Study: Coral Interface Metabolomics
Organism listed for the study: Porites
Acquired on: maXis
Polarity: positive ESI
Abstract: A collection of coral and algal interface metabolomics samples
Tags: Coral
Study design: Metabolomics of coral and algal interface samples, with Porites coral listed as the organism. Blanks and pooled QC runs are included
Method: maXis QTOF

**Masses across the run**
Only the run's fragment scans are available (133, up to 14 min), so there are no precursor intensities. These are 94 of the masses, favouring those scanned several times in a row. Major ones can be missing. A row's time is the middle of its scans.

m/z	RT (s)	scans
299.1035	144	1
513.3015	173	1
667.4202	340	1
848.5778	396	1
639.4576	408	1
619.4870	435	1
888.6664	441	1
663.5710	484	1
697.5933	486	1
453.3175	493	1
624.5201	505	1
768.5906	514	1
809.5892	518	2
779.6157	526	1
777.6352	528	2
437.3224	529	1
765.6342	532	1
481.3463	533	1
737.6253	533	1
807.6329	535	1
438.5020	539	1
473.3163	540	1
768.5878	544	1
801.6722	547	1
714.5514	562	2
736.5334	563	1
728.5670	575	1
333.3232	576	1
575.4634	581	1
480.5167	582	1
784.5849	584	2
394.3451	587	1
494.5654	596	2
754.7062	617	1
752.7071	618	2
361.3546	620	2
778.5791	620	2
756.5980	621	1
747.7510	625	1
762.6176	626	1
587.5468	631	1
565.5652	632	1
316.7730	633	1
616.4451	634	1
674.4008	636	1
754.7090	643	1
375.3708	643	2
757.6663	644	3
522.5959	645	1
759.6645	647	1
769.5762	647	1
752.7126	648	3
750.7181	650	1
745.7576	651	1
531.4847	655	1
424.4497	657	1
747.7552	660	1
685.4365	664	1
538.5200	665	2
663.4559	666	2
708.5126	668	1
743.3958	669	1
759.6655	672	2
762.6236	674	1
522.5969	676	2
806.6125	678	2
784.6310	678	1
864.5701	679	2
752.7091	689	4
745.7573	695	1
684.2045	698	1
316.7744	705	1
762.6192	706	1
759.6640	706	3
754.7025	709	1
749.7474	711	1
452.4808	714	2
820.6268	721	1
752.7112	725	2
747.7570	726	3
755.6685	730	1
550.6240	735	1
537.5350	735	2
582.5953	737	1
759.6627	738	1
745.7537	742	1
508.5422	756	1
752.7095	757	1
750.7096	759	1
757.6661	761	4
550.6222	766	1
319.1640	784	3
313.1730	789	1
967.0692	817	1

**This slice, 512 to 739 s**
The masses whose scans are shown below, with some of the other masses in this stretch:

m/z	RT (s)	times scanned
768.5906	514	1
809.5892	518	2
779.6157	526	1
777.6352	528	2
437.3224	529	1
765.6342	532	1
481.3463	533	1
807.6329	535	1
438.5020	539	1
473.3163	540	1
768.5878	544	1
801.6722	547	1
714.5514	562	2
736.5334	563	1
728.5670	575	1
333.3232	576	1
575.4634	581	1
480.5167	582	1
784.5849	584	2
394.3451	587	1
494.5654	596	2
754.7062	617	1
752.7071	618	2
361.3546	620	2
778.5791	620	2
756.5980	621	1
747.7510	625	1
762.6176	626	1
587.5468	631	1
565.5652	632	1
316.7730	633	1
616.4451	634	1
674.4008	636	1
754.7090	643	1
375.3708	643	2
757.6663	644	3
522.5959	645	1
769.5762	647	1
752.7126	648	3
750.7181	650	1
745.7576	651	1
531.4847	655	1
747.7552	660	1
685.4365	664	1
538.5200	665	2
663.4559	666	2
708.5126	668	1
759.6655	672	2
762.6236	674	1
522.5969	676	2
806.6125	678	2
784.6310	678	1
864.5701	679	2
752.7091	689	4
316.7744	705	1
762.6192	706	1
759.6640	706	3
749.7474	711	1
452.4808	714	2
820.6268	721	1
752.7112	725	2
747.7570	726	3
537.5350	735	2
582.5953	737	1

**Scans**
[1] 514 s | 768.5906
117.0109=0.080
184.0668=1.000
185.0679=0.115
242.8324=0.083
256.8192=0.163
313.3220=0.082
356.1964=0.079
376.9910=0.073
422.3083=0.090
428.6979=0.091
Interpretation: Best ion formula, uncertain: C44H83NO7P+. Much of the strong signal is not assigned to this ion.

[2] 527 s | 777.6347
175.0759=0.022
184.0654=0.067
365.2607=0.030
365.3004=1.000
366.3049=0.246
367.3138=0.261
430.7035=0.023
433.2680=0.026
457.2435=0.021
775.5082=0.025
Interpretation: Best ion formula, uncertain: C51H85O5+. A better scan would help confirm this. Much of the strong signal is not assigned to this ion.

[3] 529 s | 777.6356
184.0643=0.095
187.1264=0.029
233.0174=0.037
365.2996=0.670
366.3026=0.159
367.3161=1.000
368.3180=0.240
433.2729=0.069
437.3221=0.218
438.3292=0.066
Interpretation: Best ion formula, uncertain: C51H85O5+. A better scan would help confirm this. Much of the strong signal is not assigned to this ion.

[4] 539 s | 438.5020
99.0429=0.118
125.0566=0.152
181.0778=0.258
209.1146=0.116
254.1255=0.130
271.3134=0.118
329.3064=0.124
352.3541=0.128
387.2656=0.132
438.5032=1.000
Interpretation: Best ion formula, uncertain: C30H64N+. A better scan would help confirm this. Much of the strong signal is not assigned to this ion.

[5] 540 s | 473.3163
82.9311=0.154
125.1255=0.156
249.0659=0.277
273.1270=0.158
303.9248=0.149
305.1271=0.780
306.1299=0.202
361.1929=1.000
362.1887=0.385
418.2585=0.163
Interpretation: Best ion formula, uncertain: C31H41N2O2+. A better scan would help confirm this.

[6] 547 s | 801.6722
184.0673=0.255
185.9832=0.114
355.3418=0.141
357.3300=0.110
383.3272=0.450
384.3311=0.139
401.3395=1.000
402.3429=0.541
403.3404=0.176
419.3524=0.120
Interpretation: Best ion formula, uncertain: C54H89O4+. A better scan would help confirm this. Much of the strong signal is not assigned to this ion.

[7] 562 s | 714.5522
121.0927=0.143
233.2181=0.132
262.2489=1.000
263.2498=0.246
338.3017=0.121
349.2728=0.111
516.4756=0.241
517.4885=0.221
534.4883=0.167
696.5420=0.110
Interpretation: Best ion formula, uncertain: C40H76NO9+. Much of the strong signal is not assigned to this ion.

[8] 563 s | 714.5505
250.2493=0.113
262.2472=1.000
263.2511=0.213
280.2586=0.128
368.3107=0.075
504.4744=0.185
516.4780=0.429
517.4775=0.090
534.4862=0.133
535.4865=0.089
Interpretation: Best ion formula, uncertain: C40H76NO9+. A better scan would help confirm this. Much of the strong signal is not assigned to this ion.

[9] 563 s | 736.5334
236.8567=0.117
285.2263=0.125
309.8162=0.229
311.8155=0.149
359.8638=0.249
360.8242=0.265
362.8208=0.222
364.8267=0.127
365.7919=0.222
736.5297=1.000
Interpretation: Best ion formula, uncertain: C40H75NNaO9+. This ion alone may not settle the call. Much of the strong signal is not assigned to this ion.

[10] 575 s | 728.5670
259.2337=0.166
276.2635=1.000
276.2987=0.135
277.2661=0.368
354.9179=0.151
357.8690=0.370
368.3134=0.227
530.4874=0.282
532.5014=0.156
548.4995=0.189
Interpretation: Best ion formula, uncertain: C41H78NO9+. Much of the strong signal is not assigned to this ion.

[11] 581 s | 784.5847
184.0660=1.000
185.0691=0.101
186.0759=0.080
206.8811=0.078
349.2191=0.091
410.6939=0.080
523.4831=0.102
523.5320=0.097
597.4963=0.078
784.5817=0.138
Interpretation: Best ion formula, uncertain: C44H83NO8P+.

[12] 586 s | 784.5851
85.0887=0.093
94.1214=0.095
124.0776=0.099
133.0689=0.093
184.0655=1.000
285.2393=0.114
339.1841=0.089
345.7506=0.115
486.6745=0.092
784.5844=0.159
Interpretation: Best ion formula, uncertain: C44H83NO8P+.

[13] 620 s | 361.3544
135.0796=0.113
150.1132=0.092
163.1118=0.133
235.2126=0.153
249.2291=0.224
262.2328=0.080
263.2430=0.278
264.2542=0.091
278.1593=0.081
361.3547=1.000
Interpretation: By mass alone: 150.1132 C6H16NO3+. No formula scored well. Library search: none.

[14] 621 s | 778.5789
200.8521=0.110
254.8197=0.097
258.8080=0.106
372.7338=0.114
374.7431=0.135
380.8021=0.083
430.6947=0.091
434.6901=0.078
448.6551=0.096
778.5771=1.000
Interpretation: Best ion formula, uncertain: C43H81NNaO9+. This ion alone may not settle the call.

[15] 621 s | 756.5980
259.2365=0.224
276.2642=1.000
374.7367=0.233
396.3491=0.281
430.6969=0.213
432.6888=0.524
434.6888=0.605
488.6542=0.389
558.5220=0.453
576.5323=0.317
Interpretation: Ion C43H82NO9+, likely [M+H]+ of C43H81NO9; structure open. Much of the strong signal is not assigned to this ion.

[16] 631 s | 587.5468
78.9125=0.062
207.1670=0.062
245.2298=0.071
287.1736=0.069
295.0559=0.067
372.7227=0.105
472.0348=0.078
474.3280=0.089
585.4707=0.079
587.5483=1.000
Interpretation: Best ion formula, uncertain: C36H72N2NaO2+. This ion alone may not settle the call.

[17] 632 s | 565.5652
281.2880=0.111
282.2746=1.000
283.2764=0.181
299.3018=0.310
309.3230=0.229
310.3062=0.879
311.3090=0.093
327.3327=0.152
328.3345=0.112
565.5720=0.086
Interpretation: Best ion formula, uncertain: C36H73N2O2+. A better scan would help confirm this. Much of the strong signal is not assigned to this ion.

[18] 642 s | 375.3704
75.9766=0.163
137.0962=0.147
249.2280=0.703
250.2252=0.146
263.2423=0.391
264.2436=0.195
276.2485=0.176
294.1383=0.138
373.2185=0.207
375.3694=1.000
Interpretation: By mass alone: 137.0962 C9H13O+. No formula scored well. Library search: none.

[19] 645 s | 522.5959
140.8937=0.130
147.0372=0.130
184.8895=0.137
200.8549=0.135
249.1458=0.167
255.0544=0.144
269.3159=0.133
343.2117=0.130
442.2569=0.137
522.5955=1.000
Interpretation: Best ion formula, uncertain: C36H76N+. Much of the strong signal is not assigned to this ion.

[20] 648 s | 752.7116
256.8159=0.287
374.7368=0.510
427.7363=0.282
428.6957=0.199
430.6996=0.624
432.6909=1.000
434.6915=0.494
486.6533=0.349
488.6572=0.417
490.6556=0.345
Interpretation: Best ion formula, uncertain: C47H94NO5+. Much of the strong signal is not assigned to this ion.

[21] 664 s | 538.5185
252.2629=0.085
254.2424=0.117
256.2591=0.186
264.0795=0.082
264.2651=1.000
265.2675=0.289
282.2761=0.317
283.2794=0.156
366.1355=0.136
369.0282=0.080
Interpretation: The ion is C34H68NO3+. Much of the strong signal is not assigned to this ion.

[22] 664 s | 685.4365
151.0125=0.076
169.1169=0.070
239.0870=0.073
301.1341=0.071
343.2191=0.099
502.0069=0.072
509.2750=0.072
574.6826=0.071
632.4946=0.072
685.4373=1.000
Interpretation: The ion is C42H63NaO4P+. This ion alone may not settle the call.

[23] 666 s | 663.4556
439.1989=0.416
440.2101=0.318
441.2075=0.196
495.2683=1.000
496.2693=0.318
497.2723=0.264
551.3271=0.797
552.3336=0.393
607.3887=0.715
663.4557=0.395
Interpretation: Tentatively Tris(2,4-di-tert-butylphenyl)phosphate, CC(C)(C)c1ccc(OP(=O)(Oc2ccc(C(C)(C)C)cc2C(C)(C)C)Oc2ccc(C(C)(C)C)cc2C(C)(C)C)c(C(C)(C)C)c1 or a related isomer (C42H63O4P, [M+H]+).

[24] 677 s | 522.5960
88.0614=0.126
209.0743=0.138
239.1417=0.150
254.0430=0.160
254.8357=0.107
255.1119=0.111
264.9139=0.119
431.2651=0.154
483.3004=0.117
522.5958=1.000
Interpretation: Best ion formula, uncertain: C36H76N+. A better scan would help confirm this. Much of the strong signal is not assigned to this ion.

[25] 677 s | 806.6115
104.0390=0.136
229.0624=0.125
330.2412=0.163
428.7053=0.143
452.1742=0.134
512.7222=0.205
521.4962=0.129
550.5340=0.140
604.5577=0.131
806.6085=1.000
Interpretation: Best ion formula, uncertain: C45H85NNaO9+. This ion alone may not settle the call.

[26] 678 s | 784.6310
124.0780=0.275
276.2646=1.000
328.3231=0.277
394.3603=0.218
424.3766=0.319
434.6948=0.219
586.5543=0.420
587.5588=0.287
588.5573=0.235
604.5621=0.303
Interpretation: Best ion formula, uncertain: C45H86NO9+. Much of the strong signal is not assigned to this ion.

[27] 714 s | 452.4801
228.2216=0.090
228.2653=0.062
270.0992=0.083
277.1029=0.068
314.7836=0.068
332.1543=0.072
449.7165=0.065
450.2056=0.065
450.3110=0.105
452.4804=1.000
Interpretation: Best ion formula, uncertain: C30H62NO+. A better scan would help confirm this.

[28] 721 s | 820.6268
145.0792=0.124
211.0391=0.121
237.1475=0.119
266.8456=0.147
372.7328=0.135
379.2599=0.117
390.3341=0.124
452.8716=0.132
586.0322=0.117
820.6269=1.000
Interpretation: Best ion formula, uncertain: C46H87NNaO9+. This ion alone may not settle the call.

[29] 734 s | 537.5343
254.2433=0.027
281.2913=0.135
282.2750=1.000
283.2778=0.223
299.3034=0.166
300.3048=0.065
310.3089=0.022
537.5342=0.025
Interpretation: Best ion formula, uncertain: C34H69N2O2+. A better scan would help confirm this. Much of the strong signal is not assigned to this ion.

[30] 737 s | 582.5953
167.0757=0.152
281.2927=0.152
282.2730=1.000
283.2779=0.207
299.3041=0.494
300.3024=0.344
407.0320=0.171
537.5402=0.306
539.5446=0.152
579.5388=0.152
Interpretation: Precursor loses C2H7N to 537.5402. No formula scored well. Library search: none.

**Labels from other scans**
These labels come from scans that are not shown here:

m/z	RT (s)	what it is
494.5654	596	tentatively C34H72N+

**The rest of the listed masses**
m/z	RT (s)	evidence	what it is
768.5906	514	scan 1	tentatively C44H83NO7P+ (the spectrum may be mixed)
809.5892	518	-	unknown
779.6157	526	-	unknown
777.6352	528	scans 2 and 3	tentatively C51H85O5+ (the spectrum may be mixed)
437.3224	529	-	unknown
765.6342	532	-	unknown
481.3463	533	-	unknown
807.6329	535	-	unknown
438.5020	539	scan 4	tentatively C30H64N+ (the spectrum may be mixed)
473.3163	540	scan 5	tentatively C31H41N2O2+
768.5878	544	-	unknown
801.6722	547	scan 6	tentatively C54H89O4+ (the spectrum may be mixed)
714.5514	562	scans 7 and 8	tentatively C40H76NO9+ (the spectrum may be mixed)
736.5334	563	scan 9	tentatively C40H75NNaO9+ (the spectrum may be mixed)
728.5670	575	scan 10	tentatively C41H78NO9+ (the spectrum may be mixed)
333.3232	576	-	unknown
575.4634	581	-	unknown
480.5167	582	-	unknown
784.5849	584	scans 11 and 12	tentatively C44H83NO8P+
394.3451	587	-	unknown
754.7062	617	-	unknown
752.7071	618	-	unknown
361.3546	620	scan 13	unknown
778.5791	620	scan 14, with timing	probably [M+Na]+ of the molecule that gives 756.5980 (C43H81NO9)
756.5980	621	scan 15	probably C43H81NO9 [M+H]+ (the spectrum may be mixed)
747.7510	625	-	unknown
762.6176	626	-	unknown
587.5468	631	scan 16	tentatively C36H72N2NaO2+
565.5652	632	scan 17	tentatively C36H73N2O2+ (the spectrum may be mixed)
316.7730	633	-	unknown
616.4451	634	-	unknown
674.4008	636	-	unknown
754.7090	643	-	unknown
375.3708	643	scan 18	unknown
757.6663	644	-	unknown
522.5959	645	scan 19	tentatively C36H76N+ (the spectrum may be mixed)
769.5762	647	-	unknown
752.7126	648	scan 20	tentatively C47H94NO5+ (the spectrum may be mixed)
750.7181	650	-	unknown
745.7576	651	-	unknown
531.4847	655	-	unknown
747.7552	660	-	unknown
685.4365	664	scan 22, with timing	probably [M+Na]+ of the molecule that gives 663.4559 (tentatively Tris(2,4-di-tert-butylphenyl)phosphate or an isomer), usually a lab contaminant
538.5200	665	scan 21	probably C34H68NO3+ (the spectrum may be mixed)
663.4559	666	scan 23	tentatively Tris(2,4-di-tert-butylphenyl)phosphate or an isomer, C42H63O4P [M+H]+, usually a lab contaminant
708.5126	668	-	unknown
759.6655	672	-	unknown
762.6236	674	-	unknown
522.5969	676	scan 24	tentatively C36H76N+ (the spectrum may be mixed)
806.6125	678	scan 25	tentatively C45H85NNaO9+
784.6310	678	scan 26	tentatively C45H86NO9+ (the spectrum may be mixed)
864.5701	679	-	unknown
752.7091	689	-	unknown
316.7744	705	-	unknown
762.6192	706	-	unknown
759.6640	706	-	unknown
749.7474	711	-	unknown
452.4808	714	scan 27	tentatively C30H62NO+
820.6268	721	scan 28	tentatively C46H87NNaO9+
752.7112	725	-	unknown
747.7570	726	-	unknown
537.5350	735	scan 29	tentatively C34H69N2O2+ (the spectrum may be mixed)
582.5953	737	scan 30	unknown

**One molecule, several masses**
- At 621 s, 2 masses probably come from one molecule, C43H81NO9: 756.5980 [M+H]+ and 778.5791 [M+Na]+.
- At 666 s, 2 masses probably come from one molecule, tentatively Tris(2,4-di-tert-butylphenyl)phosphate or an isomer (C42H63O4P), usually a lab contaminant: 663.4559 [M+H]+ and 685.4365 [M+Na]+.